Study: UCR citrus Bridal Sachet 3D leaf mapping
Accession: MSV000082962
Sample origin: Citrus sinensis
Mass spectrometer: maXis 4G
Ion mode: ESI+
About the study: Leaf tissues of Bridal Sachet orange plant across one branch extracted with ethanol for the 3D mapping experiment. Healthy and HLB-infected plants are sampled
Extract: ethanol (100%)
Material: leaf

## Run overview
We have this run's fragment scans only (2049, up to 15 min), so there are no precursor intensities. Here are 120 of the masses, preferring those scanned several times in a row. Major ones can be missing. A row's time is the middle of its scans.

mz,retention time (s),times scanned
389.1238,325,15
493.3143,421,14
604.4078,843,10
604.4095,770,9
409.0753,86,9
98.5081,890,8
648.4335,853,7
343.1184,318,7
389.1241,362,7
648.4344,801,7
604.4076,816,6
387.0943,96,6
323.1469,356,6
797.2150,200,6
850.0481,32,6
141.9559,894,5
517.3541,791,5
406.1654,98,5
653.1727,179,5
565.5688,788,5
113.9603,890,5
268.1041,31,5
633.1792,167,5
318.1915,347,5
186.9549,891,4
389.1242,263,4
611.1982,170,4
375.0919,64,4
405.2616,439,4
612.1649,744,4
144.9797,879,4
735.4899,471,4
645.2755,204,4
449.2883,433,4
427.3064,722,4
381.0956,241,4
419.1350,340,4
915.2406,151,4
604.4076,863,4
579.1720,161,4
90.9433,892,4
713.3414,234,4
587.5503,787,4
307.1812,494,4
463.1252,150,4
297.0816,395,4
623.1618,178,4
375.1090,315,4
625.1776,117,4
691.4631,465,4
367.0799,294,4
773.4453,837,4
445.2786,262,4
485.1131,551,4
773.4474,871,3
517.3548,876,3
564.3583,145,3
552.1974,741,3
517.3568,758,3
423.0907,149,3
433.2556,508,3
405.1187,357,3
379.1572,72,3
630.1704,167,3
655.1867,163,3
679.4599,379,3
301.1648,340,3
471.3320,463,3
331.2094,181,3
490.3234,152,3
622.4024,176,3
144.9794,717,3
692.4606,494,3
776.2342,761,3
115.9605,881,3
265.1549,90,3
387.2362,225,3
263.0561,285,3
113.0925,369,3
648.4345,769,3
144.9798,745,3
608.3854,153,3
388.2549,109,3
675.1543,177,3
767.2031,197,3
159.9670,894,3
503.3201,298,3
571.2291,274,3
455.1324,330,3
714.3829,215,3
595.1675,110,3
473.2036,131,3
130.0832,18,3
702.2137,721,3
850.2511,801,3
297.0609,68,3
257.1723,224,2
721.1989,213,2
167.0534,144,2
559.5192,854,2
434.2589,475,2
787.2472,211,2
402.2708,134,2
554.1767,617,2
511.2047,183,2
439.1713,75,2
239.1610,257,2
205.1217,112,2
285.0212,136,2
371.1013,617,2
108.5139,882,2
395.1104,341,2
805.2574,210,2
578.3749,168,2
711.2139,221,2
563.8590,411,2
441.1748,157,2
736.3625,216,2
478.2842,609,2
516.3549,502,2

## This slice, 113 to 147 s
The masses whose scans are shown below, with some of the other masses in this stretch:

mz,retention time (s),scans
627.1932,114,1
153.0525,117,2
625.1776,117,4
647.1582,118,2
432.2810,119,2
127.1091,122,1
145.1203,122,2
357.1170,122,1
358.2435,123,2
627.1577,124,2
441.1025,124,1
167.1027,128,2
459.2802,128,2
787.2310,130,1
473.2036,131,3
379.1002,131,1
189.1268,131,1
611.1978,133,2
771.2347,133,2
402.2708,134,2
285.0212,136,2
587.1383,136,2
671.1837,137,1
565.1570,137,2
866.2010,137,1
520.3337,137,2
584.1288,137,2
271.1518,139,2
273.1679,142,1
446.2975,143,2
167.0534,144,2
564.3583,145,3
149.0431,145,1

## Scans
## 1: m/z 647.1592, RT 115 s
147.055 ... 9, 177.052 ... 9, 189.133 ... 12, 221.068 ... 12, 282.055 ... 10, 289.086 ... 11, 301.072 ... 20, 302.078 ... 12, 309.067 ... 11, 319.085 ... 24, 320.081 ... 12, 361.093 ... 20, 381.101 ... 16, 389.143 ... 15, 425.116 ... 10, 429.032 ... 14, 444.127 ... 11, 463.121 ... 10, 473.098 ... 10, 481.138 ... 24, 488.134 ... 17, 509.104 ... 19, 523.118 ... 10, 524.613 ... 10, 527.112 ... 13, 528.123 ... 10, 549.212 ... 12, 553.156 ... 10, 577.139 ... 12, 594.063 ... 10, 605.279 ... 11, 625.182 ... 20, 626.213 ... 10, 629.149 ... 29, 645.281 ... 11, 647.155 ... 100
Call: The ion is C28H32NaO16+. This ion alone may not settle the call.
Peak assignments:
  m/z 301.072 C16H13O6+
  m/z 319.085 C9H19O12+
  m/z 429.032 C16H13O14+
  m/z 629.149 C28H30NaO15+ (H2O lost)
  m/z 647.155 C28H32NaO16+ precursor

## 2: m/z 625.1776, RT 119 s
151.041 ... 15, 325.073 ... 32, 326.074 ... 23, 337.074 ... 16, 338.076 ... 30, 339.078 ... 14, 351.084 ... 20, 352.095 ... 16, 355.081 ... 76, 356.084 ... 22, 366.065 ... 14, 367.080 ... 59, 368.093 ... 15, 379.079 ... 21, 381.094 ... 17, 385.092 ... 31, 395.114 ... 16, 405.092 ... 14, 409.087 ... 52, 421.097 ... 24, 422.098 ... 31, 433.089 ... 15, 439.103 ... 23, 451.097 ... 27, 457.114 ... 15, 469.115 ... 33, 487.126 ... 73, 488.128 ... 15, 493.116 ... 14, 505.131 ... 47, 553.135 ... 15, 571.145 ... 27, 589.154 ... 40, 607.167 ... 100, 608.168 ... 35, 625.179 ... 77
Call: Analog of 5,7-dihydroxy-3-(4-hydroxyphenyl)-6,8-bis[3,4,5-trihydroxy-6-(hydroxymethyl)oxan-2-yl]chromen-4-one (O=c1c(-c2ccc(O)cc2)coc2c(C3OC(CO)C(O)C(O)C3O)c(O)c(C3OC(CO)C(O)C(O)C3O)c(O)c12); mass difference +30.0106, +CH2O. So [M+H]+ of C28H32O16. The scaffold is a hypothesis.
Peak assignments:
  m/z 325.073 C11H17O11+
  m/z 337.074 C12H17O11+
  m/z 351.084 C20H15O6+
  m/z 355.081 C19H15O7+
  m/z 367.080 C20H15O7+
  m/z 381.094 C21H17O7+
  m/z 385.092 C20H17O8+
  m/z 421.097 C16H21O13+
  m/z 439.103 C16H23O14+
  m/z 469.115 C17H25O15+
  m/z 505.131 C24H25O12+
  m/z 553.135 C28H25O12+
  m/z 571.145 C28H27O13+ (3 H2O lost)
  m/z 589.154 C28H29O14+ (2 H2O lost)
  m/z 607.167 C28H31O15+ (H2O lost)
  m/z 625.179 C28H33O16+ precursor

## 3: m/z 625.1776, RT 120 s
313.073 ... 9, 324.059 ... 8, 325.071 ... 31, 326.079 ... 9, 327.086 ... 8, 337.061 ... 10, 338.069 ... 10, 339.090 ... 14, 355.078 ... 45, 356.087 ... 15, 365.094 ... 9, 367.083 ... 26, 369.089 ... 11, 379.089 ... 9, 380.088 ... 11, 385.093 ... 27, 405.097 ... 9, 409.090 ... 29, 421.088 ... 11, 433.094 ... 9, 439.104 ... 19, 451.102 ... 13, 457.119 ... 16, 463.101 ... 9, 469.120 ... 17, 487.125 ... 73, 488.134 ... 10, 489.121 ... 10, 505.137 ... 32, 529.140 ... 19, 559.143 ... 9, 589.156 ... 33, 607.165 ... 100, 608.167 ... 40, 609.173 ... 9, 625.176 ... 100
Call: The ion is C28H33O16+.
Peak assignments:
  m/z 313.073 C10H17O11+
  m/z 325.071 C18H13O6+
  m/z 327.086 C18H15O6+
  m/z 339.090 C12H19O11+
  m/z 355.078 C19H15O7+
  m/z 365.094 C10H21O14+
  m/z 369.089 C9H21O15+
  m/z 379.089 C14H19O12+
  m/z 433.094 C17H21O13+
  m/z 439.104 C16H23O14+
  m/z 457.119 C16H25O15+
  m/z 463.101 C25H19O9+
  m/z 469.120 C17H25O15+
  m/z 505.137 C24H25O12+
  m/z 559.143 C27H27O13+
  m/z 589.156 C28H29O14+ (2 H2O lost)
  m/z 607.165 C28H31O15+ (H2O lost)
  m/z 625.176 C28H33O16+ precursor

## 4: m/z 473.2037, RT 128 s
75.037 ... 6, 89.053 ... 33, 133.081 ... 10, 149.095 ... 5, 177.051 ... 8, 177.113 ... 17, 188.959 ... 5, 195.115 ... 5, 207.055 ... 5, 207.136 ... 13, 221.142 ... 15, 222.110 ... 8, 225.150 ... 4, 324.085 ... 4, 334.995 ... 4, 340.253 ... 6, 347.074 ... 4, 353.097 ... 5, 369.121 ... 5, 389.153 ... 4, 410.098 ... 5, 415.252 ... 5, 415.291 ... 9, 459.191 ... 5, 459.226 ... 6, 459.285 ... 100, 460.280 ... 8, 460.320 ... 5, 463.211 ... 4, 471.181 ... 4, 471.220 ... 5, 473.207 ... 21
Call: Ion formula probably C22H33O11+. A better scan would help confirm this. Some main peaks are unassigned, so the spectrum may be mixed.

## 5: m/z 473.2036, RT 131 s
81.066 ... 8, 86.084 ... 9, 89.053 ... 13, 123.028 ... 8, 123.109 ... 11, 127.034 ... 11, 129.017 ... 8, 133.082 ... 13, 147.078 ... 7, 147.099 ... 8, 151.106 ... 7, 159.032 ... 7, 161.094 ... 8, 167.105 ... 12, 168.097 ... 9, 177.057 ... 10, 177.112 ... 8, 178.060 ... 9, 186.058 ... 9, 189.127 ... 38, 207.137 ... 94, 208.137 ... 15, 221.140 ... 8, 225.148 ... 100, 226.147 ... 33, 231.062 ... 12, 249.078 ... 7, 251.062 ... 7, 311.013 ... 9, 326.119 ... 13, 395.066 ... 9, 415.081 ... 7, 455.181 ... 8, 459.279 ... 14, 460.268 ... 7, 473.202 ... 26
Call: Ion formula probably C22H33O11+. A better scan would help confirm this.
Peak assignments:
  m/z 123.028 C3H7O5+
  m/z 129.017 C5H5O4+
  m/z 161.094 C11H13O+
  m/z 167.105 C10H15O2+
  m/z 177.112 C8H17O4+
  m/z 189.127 C13H17O+
  m/z 207.137 C13H19O2+
  m/z 225.148 C13H21O3+
  m/z 231.062 C13H11O4+
  m/z 473.202 C22H33O11+ precursor

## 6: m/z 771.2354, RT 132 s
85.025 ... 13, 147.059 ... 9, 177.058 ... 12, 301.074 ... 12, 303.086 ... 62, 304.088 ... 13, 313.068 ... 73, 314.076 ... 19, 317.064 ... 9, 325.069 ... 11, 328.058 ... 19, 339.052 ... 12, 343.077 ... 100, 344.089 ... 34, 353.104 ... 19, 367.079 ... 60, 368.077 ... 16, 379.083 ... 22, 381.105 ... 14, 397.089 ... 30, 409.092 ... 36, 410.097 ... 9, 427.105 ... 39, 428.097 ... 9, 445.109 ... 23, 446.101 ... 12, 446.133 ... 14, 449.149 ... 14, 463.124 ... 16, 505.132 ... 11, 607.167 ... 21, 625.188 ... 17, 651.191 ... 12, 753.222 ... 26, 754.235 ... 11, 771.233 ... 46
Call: Ion C34H43O20+, likely [M+H]+ of C34H42O20; structure open. A better scan would help confirm this.
Peak assignments:
  m/z 301.074 C9H17O11+
  m/z 303.086 C16H15O6+
  m/z 313.068 C17H13O6+
  m/z 317.064 C16H13O7+
  m/z 325.069 C18H13O6+
  m/z 339.052 C11H15O12+
  m/z 367.079 C20H15O7+
  m/z 397.089 C21H17O8+
  m/z 409.092 C22H17O8+
  m/z 445.109 C22H21O10+
  m/z 449.149 C15H29O15+
  m/z 505.132 C24H25O12+
  m/z 625.188 C32H33O13+
  m/z 651.191 C30H35O16+
  m/z 753.222 C34H41O19+ (H2O lost)
  m/z 771.233 C34H43O20+ precursor

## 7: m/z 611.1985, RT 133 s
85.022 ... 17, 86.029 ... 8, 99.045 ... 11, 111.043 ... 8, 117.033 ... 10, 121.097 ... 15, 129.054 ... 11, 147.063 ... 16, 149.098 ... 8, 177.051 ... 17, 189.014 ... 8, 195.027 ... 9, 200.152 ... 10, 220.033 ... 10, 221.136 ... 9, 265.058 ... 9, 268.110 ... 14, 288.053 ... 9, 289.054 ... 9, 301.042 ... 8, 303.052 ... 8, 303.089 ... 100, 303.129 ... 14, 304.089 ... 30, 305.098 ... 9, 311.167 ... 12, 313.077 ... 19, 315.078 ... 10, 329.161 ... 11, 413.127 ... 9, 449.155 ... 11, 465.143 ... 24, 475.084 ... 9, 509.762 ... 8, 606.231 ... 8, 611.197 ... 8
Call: Ion formula probably C28H35O15+.
Peak assignments:
  m/z 111.043 C6H7O2+
  m/z 117.033 C8H5O+
  m/z 129.054 C6H9O3+
  m/z 195.027 C9H7O5+
  m/z 221.136 C10H21O5+
  m/z 289.054 C11H13O9+
  m/z 303.052 C8H15O12+
  m/z 303.089 C9H19O11+
  m/z 303.129 C10H23O10+
  m/z 311.167 C13H27O8+
  m/z 313.077 C10H17O11+
  m/z 329.161 C16H25O7+
  m/z 413.127 C15H25O13+
  m/z 449.155 C26H25O7+
  m/z 611.197 C28H35O15+ precursor

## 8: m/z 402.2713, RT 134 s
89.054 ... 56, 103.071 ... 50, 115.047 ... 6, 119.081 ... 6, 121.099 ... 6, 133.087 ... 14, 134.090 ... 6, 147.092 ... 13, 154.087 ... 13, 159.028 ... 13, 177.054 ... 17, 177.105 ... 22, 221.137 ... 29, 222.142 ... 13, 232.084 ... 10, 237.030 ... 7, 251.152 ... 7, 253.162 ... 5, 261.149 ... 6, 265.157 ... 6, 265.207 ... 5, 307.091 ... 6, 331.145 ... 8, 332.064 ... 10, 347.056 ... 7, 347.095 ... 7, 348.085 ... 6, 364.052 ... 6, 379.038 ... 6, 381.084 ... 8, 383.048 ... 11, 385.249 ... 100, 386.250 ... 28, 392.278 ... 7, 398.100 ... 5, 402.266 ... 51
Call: The ion is C17H40NO9+. A better scan would help confirm this.

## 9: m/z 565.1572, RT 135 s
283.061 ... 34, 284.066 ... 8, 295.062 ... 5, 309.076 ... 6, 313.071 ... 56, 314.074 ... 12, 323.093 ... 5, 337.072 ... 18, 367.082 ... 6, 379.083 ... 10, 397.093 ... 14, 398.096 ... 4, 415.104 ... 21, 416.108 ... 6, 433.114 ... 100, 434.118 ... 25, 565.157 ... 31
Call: The ion is C26H29O14+.
Peak assignments:
  m/z 283.061 C16H11O5+
  m/z 309.076 C18H13O5+
  m/z 313.071 C17H13O6+
  m/z 367.082 C20H15O7+
  m/z 379.083 C14H19O12+
  m/z 433.114 C21H21O10+
  m/z 565.157 C26H29O14+ precursor

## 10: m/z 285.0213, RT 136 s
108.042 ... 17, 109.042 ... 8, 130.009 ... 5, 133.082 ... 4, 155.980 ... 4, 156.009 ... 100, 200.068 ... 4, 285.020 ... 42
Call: Likely Sulfachloropyridazine, Nc1ccc(S(=O)(=O)Nc2ccc(Cl)nn2)cc1 (C10H9ClN4O2S, [M+H]+). Likely class: Benzene and substituted derivatives.
Candidates for C10H9ClN4O2S [M+H]+, with the chance of each:
  80% Sulfachloropyridazine, Nc1ccc(S(=O)(=O)Nc2ccc(Cl)nn2)cc1
  11% Sulfaclozine, Nc1ccc(S(=O)(=O)Nc2cncc(Cl)n2)cc1
  9% not listed

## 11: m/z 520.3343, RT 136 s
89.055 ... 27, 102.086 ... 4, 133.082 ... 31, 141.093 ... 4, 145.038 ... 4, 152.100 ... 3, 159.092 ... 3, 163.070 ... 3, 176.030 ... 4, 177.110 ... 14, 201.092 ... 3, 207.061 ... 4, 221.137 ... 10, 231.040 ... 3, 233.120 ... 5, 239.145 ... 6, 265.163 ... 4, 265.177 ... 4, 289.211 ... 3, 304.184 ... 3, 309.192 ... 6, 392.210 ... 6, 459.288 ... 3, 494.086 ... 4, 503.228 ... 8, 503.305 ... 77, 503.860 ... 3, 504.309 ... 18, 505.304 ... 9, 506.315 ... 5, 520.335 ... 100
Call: Ion formula probably C22H50NO12+. A better scan would help confirm this.

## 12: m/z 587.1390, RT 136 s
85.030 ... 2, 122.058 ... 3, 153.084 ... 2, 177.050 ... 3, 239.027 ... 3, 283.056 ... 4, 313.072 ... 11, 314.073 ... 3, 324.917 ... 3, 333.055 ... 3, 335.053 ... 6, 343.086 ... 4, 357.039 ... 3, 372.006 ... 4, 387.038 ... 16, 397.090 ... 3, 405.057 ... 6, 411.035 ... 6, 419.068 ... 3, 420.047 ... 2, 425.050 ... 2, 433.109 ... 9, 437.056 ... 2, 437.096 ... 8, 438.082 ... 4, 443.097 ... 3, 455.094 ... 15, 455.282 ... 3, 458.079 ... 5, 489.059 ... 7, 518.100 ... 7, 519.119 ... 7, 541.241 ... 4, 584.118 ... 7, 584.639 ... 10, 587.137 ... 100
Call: Ion formula probably C26H28NaO14+. A better scan would help confirm this.
Peak assignments:
  m/z 177.050 C8H10NaO3+
  m/z 283.056 C14H12NaO5+
  m/z 333.055 C14H14NaO8+
  m/z 357.039 C12H14NaO11+
  m/z 405.057 C20H14NaO8+
  m/z 419.068 C21H16NaO8+
  m/z 425.050 C19H14NaO10+
  m/z 455.094 C21H20NaO10+
  m/z 489.059 C20H18NaO13+ (C6H10O lost)
  m/z 587.137 C26H28NaO14+ precursor

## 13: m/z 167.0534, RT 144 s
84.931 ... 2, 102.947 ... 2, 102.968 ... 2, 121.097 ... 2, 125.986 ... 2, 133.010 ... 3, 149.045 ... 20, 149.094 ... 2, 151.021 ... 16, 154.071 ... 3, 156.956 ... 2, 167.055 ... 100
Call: Ion formula probably C5H11O6+. A better scan would help confirm this.

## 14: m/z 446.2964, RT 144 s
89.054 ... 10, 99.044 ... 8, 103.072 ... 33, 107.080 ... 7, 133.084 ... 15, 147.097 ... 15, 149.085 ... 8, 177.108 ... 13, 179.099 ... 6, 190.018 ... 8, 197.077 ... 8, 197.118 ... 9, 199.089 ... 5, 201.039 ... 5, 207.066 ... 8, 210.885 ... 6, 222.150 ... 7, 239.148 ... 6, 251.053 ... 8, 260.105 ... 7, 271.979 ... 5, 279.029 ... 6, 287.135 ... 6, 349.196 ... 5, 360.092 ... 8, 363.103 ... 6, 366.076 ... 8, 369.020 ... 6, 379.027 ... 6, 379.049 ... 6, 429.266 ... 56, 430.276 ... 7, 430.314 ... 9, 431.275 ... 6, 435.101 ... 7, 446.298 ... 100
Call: Tentatively nonaethylene glycol monomethyl ether, COCCOCCOCCOCCOCCOCCOCCOCCOCCO (C19H40O10, [M+NH4]+).

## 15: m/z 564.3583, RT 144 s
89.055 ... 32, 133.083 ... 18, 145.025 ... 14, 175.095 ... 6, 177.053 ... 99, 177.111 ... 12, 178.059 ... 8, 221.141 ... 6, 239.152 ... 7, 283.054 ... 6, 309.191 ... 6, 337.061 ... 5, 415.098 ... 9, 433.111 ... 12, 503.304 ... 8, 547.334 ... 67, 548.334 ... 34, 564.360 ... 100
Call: Tentatively dodecaethylene glycol, OCCOCCOCCOCCOCCOCCOCCOCCOCCOCCOCCOCCO (C24H50O13, [M+NH4]+).
Peak assignments:
  m/z 175.095 C8H15O4+
  m/z 177.053 C10H9O3+
  m/z 177.111 C8H17O4+
  m/z 309.191 C14H29O7+
  m/z 503.304 C22H47O12+ (C2H7NO lost)
  m/z 547.334 C24H51O13+ (NH3 lost)
  m/z 564.360 C24H54NO13+ precursor
Candidates for C24H50O13 [M+NH4]+, with the chance of each:
  69% dodecaethylene glycol, OCCOCCOCCOCCOCCOCCOCCOCCOCCOCCOCCOCCO
  31% not listed

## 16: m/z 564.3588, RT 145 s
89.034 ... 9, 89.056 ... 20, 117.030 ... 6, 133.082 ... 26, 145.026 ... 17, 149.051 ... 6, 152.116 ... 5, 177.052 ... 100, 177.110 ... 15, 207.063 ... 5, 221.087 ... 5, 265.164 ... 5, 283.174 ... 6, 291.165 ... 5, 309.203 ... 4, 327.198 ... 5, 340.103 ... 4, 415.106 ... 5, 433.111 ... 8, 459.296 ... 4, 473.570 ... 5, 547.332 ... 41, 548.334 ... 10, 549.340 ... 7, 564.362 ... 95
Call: Tentatively dodecaethylene glycol, OCCOCCOCCOCCOCCOCCOCCOCCOCCOCCOCCOCCO (C24H50O13, [M+NH4]+). Likely class: Organooxygen compounds.
Peak assignments:
  m/z 177.052 C10H9O3+
  m/z 207.063 C11H11O4+
  m/z 265.164 C12H25O6+
  m/z 283.174 C12H27O7+
  m/z 309.203 C18H29O4+
  m/z 327.198 C14H31O8+
  m/z 547.332 C24H51O13+ (NH3 lost)
  m/z 564.362 C24H54NO13+ precursor
Candidates for C24H50O13 [M+NH4]+, with the chance of each:
  68% dodecaethylene glycol, OCCOCCOCCOCCOCCOCCOCCOCCOCCOCCOCCOCCO
  32% not listed

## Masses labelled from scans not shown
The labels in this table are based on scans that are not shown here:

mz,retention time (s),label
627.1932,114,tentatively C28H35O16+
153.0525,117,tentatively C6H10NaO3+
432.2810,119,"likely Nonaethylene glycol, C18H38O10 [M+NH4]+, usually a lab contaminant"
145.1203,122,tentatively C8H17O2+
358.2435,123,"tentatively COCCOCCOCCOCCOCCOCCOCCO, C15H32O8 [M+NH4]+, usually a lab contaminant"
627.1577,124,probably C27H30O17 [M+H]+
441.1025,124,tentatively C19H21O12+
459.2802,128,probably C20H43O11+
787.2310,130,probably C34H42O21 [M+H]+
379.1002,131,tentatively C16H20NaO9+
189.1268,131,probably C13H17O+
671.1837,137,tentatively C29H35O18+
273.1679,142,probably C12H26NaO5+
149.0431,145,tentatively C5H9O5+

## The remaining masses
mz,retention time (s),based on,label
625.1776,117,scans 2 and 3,probably C28H32O16 [M+H]+
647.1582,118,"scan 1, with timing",probably [M+Na]+ of the molecule that gives 625.1776 (C28H32O16)
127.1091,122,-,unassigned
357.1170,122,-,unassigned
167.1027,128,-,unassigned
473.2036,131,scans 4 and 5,tentatively C22H33O11+ (the spectrum may be mixed)
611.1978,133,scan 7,tentatively C28H35O15+
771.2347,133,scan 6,probably C34H42O20 [M+H]+
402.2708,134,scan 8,"probably C17H40NO9+, in a PEG-type series, so probably a contaminant"
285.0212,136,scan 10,"likely Sulfachloropyridazine, C10H9ClN4O2S [M+H]+, often an added standard"
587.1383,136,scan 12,tentatively C26H28NaO14+
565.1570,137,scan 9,C26H29O14+
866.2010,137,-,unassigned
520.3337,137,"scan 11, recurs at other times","tentatively C22H50NO12+ (perhaps background, or a peak's tail)"
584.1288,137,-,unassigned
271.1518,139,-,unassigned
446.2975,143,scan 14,"tentatively nonaethylene glycol monomethyl ether, C19H40O10 [M+NH4]+, usually a lab contaminant"
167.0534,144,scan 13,tentatively C5H11O6+
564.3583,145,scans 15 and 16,"tentatively dodecaethylene glycol, C24H50O13 [M+NH4]+, usually a lab contaminant"

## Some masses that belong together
- At 117 s, 2 masses probably come from one molecule, C28H32O16: 625.1776 [M+H]+ and 647.1582 [M+Na]+.